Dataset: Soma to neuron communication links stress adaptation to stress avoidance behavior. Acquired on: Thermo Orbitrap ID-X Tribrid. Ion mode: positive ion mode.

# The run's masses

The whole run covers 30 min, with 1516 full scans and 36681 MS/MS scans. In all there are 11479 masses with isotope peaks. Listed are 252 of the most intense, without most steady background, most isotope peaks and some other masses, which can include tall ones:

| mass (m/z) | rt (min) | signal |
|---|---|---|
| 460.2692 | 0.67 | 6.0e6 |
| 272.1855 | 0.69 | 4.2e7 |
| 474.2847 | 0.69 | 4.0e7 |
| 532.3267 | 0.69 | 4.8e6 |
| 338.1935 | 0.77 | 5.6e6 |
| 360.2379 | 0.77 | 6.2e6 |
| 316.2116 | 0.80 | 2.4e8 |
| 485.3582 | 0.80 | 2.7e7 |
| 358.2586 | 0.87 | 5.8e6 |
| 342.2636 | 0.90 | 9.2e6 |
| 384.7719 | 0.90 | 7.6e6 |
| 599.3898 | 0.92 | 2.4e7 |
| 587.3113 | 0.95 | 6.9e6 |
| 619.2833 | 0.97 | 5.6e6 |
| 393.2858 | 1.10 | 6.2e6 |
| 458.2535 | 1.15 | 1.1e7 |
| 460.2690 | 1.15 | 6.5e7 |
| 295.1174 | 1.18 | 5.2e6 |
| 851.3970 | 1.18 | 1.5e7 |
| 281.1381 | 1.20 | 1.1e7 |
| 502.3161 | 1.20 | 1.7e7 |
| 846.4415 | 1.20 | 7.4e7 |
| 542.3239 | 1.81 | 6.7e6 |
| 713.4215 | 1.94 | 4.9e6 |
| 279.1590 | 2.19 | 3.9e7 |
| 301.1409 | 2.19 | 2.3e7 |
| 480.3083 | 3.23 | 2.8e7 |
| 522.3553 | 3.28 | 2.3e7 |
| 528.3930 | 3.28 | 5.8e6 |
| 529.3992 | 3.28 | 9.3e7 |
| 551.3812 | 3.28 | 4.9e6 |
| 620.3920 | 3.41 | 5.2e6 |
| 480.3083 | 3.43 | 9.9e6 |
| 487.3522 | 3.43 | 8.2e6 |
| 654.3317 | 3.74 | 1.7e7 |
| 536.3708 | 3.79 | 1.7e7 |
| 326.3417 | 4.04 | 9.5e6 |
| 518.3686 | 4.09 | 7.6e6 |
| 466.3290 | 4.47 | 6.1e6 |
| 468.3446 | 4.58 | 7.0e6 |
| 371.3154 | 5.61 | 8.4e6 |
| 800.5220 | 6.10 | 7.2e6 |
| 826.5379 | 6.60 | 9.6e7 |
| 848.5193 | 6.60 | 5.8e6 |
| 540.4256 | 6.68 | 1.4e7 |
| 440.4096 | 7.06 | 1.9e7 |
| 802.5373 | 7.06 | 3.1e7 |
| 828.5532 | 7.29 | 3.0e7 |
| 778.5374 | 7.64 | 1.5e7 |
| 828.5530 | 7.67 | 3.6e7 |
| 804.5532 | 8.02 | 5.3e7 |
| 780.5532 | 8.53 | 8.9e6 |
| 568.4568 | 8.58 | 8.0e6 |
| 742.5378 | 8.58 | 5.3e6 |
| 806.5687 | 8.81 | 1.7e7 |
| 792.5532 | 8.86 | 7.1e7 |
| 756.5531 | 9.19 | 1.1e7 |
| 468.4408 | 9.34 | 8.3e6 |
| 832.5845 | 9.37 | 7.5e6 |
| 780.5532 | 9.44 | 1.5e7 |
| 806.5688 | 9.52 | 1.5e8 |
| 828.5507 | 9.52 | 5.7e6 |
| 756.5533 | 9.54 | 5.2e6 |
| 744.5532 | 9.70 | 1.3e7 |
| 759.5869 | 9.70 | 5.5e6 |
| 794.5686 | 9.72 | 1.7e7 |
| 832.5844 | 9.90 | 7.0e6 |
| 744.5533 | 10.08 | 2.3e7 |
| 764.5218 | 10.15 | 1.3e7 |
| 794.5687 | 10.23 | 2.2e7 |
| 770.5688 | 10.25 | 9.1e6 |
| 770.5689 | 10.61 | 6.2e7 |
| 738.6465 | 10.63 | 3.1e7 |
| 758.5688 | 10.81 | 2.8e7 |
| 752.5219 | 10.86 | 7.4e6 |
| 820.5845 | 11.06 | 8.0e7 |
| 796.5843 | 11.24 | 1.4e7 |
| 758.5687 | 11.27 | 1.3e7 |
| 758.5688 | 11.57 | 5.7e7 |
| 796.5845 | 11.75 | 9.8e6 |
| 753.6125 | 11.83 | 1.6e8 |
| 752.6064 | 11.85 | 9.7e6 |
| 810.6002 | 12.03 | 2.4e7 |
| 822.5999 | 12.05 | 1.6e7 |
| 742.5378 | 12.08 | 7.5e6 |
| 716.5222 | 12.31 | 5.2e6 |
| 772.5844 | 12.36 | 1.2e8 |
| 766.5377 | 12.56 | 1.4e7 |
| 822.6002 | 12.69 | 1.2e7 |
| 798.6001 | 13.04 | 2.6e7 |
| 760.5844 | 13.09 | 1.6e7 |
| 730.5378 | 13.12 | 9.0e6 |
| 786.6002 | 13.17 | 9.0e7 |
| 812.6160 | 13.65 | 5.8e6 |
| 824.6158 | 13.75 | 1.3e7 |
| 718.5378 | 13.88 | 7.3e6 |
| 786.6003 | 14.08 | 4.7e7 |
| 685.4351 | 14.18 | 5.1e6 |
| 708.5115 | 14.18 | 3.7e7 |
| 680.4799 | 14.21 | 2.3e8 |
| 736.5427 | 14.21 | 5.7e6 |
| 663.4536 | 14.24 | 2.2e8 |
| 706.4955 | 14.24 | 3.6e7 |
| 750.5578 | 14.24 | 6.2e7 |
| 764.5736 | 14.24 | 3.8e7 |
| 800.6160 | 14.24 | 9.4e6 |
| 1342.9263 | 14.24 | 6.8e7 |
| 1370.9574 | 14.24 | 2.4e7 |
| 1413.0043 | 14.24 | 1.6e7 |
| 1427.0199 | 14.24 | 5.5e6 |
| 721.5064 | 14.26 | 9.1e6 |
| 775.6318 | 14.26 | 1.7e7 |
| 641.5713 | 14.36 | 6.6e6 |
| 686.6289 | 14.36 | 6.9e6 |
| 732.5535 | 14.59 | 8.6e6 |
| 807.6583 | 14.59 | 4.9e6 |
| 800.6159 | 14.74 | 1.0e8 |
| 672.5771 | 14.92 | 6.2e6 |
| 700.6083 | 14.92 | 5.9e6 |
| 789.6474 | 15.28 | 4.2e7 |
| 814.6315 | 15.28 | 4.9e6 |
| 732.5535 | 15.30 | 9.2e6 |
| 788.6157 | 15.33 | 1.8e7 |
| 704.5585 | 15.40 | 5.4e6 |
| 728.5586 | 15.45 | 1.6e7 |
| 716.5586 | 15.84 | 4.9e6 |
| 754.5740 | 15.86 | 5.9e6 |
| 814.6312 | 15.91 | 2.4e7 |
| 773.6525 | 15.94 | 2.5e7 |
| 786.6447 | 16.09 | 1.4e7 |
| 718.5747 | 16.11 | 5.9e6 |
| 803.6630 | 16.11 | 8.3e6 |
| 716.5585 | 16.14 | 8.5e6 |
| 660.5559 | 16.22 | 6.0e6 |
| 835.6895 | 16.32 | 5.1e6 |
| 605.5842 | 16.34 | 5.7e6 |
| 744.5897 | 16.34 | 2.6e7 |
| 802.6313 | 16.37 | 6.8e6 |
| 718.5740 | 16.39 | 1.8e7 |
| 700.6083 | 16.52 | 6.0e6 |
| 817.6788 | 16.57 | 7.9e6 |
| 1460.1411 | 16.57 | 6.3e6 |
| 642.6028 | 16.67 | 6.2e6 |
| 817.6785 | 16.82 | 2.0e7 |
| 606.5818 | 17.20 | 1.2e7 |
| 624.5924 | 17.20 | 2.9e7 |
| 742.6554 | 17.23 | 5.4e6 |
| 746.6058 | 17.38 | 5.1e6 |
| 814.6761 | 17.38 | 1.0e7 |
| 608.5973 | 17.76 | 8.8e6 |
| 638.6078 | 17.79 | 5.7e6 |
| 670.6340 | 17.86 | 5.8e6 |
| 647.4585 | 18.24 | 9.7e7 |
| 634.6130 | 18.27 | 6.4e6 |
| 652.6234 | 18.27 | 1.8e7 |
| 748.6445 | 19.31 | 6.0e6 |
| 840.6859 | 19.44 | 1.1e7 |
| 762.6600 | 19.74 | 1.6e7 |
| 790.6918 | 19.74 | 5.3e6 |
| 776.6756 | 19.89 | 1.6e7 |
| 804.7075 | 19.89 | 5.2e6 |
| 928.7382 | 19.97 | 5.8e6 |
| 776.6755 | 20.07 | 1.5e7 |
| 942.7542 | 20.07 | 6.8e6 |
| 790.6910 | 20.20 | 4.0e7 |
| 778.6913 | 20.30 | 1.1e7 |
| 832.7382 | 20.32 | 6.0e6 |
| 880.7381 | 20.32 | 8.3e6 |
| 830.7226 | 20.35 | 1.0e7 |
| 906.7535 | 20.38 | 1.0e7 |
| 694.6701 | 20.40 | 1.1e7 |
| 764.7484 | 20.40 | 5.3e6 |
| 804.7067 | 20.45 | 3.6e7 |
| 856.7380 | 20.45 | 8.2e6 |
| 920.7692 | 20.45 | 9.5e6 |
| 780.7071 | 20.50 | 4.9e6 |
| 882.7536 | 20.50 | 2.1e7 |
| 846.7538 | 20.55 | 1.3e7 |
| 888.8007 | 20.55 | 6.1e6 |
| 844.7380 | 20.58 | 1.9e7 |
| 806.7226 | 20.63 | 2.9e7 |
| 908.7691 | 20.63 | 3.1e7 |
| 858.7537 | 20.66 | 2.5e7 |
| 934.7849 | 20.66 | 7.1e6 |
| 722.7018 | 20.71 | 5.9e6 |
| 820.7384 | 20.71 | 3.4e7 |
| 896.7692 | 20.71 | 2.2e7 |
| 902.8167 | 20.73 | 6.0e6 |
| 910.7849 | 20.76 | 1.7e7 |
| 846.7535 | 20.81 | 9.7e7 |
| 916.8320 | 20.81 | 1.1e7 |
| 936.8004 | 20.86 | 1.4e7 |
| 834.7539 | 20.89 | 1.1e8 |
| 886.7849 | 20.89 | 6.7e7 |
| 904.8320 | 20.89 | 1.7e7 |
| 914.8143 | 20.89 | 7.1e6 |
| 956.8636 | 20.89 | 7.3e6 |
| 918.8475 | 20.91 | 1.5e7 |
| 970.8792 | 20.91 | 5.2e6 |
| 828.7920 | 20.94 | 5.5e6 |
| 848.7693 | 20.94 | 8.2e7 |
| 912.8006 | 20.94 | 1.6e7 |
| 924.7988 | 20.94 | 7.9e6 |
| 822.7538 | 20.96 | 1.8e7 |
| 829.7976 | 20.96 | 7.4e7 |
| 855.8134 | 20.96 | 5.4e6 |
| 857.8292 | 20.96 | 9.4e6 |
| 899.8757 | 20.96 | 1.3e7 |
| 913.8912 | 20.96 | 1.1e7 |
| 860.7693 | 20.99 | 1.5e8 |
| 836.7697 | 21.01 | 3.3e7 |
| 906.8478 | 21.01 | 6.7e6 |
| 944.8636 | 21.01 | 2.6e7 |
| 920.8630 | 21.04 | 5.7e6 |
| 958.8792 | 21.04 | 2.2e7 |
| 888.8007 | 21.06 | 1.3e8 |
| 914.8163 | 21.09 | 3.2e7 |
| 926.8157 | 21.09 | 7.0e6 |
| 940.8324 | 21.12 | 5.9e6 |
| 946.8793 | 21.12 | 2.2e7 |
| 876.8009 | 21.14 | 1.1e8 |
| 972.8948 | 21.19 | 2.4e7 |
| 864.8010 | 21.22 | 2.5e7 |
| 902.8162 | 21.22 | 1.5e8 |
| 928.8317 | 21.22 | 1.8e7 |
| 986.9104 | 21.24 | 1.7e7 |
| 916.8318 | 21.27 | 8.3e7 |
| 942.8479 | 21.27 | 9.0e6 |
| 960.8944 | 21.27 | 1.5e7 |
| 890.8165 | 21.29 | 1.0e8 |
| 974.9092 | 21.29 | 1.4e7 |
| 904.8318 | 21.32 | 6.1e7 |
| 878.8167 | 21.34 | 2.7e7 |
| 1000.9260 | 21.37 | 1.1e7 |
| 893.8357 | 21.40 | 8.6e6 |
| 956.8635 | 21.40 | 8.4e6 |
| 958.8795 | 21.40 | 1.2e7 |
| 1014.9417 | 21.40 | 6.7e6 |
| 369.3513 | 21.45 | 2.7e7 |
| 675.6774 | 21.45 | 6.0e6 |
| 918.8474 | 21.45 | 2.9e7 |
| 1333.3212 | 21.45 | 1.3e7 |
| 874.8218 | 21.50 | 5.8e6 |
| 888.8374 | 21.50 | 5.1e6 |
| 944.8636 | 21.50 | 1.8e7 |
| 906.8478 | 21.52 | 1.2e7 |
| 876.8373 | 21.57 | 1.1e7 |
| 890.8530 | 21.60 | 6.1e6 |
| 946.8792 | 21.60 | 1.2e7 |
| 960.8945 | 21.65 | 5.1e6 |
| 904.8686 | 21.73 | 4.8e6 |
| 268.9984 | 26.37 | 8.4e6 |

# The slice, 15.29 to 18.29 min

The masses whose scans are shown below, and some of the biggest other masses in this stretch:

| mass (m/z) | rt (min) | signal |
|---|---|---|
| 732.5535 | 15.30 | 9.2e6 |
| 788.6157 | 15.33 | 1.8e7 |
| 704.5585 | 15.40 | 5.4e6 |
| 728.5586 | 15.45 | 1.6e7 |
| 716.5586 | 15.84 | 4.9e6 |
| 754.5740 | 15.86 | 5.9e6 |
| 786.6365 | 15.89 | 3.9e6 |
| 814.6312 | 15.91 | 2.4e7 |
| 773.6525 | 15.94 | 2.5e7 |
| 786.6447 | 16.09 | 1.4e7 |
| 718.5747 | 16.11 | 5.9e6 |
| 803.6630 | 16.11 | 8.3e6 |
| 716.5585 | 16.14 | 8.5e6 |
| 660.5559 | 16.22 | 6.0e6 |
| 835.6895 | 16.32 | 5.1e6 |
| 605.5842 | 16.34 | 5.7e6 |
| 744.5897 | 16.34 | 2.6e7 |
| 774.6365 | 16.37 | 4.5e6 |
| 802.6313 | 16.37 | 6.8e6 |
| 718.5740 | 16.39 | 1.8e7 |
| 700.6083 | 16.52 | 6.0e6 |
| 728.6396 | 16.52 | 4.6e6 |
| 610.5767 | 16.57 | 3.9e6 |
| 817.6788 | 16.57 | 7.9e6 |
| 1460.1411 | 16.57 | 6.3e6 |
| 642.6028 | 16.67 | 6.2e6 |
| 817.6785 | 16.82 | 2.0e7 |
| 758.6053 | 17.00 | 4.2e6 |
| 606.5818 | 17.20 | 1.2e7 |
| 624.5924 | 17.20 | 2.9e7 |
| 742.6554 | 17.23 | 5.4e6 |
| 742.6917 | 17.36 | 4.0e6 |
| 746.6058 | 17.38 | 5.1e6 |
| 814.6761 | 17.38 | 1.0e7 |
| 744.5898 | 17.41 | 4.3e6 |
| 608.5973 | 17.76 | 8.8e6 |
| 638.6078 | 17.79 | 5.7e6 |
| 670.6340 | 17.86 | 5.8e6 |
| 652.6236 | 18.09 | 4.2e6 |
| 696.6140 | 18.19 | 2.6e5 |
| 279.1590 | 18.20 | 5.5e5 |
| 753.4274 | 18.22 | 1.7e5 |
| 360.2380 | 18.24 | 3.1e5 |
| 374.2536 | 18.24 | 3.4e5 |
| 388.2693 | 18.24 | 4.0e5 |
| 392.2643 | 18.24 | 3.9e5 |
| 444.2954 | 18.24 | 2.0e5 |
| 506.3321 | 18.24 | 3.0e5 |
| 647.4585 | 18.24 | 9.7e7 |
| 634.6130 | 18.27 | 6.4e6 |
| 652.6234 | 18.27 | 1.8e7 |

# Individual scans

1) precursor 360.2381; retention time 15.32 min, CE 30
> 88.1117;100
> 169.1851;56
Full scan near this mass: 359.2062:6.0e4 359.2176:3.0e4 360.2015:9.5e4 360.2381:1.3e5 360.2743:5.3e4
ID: The ion is C18H34NO6+. This scan alone may not settle the call. The spectrum may be mixed.

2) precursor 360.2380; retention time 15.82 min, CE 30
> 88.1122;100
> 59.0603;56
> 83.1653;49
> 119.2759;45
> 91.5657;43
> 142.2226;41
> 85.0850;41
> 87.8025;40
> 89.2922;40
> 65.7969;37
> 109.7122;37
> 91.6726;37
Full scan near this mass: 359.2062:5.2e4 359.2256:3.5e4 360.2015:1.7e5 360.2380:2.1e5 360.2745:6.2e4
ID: Tentative composition C18H34NO6+. Another ion of the same compound would help confirm this. Much of the strong signal is not assigned to this ion. The spectrum may be mixed.

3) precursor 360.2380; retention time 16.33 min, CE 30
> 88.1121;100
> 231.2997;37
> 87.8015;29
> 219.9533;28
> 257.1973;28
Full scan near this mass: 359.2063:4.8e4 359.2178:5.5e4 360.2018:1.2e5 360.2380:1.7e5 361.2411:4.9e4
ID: Tentative composition C18H34NO6+. This scan alone may not settle the call. The spectrum may be mixed.

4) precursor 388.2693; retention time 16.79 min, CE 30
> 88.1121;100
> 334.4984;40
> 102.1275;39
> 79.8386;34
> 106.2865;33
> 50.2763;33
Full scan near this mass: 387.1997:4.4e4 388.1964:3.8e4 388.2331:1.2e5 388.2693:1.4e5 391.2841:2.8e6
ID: Tentative composition C20H38NO6+. Another ion of the same compound would help confirm this. Much of the strong signal is not assigned to this ion. The spectrum may be mixed.

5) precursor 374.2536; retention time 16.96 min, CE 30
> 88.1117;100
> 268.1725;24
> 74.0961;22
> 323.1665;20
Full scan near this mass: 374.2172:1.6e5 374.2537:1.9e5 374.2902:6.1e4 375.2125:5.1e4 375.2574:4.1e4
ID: Tentative composition C19H36NO6+. This scan alone may not settle the call. The spectrum may be mixed.

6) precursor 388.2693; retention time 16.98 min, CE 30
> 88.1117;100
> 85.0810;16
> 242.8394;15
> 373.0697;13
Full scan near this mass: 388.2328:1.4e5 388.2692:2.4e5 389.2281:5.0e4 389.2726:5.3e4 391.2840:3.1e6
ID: Tentative composition C20H38NO6+.

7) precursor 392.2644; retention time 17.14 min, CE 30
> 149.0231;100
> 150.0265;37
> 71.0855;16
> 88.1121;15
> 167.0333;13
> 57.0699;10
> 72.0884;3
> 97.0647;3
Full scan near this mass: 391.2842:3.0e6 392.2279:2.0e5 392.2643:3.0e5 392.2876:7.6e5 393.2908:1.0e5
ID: Tentative composition C19H38NO7+. Another ion of the same compound would help confirm this. The spectrum may be mixed.

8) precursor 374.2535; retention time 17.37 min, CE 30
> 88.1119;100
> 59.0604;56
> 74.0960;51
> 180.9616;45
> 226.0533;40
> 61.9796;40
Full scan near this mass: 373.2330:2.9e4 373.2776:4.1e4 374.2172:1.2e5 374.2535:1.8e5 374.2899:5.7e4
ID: Tentative composition C19H36NO6+. This scan alone may not settle the call. Much of the strong signal is not assigned to this ion.

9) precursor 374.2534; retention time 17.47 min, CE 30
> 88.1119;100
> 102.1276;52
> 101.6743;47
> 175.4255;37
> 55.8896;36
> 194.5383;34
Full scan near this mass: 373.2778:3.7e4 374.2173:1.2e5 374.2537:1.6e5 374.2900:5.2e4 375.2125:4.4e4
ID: Tentative composition C19H36NO6+. This scan alone may not settle the call. Much of the strong signal is not assigned to this ion. The spectrum may be mixed.

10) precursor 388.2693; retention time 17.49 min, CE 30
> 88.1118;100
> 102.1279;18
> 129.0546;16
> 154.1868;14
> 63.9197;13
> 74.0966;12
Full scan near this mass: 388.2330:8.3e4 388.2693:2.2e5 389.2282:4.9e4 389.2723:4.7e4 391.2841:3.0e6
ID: Tentative composition C20H38NO6+. Another ion of the same compound would help confirm this.

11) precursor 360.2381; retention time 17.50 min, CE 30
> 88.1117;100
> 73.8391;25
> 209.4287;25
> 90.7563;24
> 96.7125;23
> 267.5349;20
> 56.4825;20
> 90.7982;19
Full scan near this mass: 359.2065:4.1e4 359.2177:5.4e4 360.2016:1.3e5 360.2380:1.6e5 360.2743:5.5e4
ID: Tentative composition C18H34NO6+. Another ion of the same compound would help confirm this. Much of the strong signal is not assigned to this ion. The spectrum may be mixed.

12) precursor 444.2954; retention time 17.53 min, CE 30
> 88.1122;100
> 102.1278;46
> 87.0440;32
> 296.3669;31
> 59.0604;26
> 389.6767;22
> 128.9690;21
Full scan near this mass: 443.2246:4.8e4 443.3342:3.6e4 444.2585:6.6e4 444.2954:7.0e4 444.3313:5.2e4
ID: By mass alone: 102.1278 C6H16N+, 88.1122 C5H14N+, 87.0440 C4H7O2+, 59.0604 C2H7N2+. The spectrum may be mixed.

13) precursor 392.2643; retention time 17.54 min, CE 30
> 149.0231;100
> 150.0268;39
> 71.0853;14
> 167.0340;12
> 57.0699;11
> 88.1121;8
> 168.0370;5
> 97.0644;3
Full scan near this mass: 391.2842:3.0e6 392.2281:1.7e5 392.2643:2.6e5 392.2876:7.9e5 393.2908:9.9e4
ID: Tentative composition C19H38NO7+. Another ion of the same compound would help confirm this. The spectrum may be mixed.

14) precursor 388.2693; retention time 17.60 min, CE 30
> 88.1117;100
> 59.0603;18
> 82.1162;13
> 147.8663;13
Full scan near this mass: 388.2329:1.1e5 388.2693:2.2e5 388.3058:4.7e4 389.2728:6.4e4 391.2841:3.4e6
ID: Tentative composition C20H38NO6+. Another ion of the same compound would help confirm this. The spectrum may be mixed.

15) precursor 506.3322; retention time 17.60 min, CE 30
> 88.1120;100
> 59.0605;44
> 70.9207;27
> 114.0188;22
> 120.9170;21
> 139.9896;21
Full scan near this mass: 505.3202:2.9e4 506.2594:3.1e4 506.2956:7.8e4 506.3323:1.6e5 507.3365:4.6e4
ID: By mass alone: 114.0188 C4H4NO3+, 88.1120 C5H14N+, 59.0605 C2H7N2+.

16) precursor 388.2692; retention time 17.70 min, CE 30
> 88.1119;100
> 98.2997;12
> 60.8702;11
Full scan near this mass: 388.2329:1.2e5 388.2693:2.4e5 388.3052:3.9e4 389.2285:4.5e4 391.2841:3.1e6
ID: Tentative composition C20H38NO6+. This scan alone may not settle the call.

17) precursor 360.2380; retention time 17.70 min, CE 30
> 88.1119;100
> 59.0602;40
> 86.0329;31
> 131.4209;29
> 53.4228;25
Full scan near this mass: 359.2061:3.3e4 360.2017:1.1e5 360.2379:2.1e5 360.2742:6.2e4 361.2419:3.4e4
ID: Tentative composition C18H34NO6+. This scan alone may not settle the call. Much of the strong signal is not assigned to this ion.

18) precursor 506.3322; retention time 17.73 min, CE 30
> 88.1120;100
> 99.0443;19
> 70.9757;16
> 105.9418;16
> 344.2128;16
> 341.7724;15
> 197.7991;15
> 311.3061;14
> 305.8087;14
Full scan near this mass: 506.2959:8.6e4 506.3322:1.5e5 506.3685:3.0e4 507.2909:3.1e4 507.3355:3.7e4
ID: By mass alone: 99.0443 C5H7O2+, 88.1120 C5H14N+.

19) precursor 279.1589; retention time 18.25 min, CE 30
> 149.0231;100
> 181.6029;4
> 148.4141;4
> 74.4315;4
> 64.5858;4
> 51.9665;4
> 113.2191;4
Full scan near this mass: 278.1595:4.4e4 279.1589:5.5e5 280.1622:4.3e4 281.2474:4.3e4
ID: The ion is C16H23O4+. Class: Benzene and substituted derivatives. This scan alone may not settle the call.
Ranked candidates for C16H22O4 [M+H]+: Dibutyl phthalate, CCCCOC(=O)c1ccccc1C(=O)OCCCC 0.29; Diisobutyl phthalate, CC(C)COC(=O)c1ccccc1C(=O)OCC(C)C 0.08; Octyl hydrogen phthalate, CCCCCCCCOC(=O)c1ccccc1C(=O)O 0.07; MEHP, CCCCC(CC)COC(=O)c1ccccc1C(=O)O 0.03; none of these 0.53

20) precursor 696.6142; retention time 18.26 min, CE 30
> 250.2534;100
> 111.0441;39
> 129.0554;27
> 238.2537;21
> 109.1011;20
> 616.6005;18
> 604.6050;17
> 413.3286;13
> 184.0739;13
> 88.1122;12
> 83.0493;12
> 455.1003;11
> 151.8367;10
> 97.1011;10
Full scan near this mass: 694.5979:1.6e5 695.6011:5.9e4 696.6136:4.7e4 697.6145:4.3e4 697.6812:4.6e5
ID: By mass alone: 111.0441 C6H7O2+, 109.1011 C8H13+, 97.1011 C7H13+, 88.1122 C5H14N+, 83.0493 C5H7O+.

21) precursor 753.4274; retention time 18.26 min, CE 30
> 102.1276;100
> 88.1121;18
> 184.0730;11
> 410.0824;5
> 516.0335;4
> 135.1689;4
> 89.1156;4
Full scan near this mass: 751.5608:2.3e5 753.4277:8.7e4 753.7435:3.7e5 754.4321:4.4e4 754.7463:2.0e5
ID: By mass alone: 102.1276 C6H16N+, 88.1121 C5H14N+. The spectrum may be mixed.

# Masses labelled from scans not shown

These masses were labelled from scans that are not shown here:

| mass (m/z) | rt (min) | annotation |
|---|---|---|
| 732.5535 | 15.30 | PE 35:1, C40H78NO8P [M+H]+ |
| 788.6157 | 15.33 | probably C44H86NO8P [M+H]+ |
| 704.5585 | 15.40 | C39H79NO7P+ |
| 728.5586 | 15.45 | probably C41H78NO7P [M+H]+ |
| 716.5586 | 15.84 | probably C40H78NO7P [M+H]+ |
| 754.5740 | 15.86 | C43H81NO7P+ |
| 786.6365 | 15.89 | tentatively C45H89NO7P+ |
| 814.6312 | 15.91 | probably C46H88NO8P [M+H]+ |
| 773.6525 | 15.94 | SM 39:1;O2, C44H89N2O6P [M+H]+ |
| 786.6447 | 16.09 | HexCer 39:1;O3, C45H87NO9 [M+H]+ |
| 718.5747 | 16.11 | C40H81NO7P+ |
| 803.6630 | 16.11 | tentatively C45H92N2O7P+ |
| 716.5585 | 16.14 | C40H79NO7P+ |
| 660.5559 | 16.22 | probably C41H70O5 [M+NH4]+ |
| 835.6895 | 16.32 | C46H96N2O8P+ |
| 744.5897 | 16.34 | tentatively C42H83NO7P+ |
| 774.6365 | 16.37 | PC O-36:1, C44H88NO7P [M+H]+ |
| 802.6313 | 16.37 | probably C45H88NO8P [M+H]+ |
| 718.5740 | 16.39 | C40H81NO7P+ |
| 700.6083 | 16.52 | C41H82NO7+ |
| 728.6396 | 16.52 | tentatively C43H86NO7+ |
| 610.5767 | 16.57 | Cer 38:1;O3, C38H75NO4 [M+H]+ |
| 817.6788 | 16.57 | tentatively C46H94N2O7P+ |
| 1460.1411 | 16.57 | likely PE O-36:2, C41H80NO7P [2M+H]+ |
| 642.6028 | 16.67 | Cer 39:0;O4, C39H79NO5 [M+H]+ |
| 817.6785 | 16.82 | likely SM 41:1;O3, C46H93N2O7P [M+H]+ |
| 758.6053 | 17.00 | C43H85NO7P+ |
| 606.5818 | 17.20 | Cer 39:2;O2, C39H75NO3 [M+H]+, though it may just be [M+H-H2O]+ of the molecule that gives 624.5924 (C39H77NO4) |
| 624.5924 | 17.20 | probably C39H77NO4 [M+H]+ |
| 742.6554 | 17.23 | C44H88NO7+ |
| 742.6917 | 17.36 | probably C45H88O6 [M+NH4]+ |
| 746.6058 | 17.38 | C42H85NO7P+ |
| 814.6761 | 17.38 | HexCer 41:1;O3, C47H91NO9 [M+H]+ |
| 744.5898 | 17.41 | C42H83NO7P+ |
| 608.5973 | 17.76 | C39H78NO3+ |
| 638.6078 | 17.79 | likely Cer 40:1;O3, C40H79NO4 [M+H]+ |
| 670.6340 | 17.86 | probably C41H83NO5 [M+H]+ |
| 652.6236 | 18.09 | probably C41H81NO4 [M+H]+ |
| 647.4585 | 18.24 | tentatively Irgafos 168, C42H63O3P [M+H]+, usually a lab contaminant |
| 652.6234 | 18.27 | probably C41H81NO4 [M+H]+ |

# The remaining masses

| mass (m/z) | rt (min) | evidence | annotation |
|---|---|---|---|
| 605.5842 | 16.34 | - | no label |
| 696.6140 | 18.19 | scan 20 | no label |
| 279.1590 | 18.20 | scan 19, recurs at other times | probably C16H23O4+ (perhaps background, or a peak's tail) |
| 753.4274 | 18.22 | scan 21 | no label |
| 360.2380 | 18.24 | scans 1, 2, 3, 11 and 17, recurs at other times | probably C18H34NO6+ (the spectrum may be mixed) (perhaps background, or a peak's tail) |
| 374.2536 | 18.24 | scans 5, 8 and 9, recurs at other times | tentatively C19H36NO6+ (the spectrum may be mixed) (perhaps background, or a peak's tail) |
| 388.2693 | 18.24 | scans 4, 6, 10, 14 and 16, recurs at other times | tentatively C20H38NO6+ (the spectrum may be mixed) (perhaps background, or a peak's tail) |
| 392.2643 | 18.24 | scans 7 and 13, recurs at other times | tentatively C19H38NO7+ (the spectrum may be mixed) (perhaps background, or a peak's tail) |
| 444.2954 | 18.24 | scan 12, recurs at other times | no label (perhaps background, or a peak's tail) |
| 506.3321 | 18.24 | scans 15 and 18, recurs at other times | no label (perhaps background, or a peak's tail) |
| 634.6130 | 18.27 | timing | probably [M+H-H2O]+ of the molecule that gives 652.6234 (C41H81NO4) |

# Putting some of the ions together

- At 18.27 min, 2 masses probably come from one molecule, C41H81NO4: 652.6234 [M+H]+ and 634.6130 [M+H-H2O]+.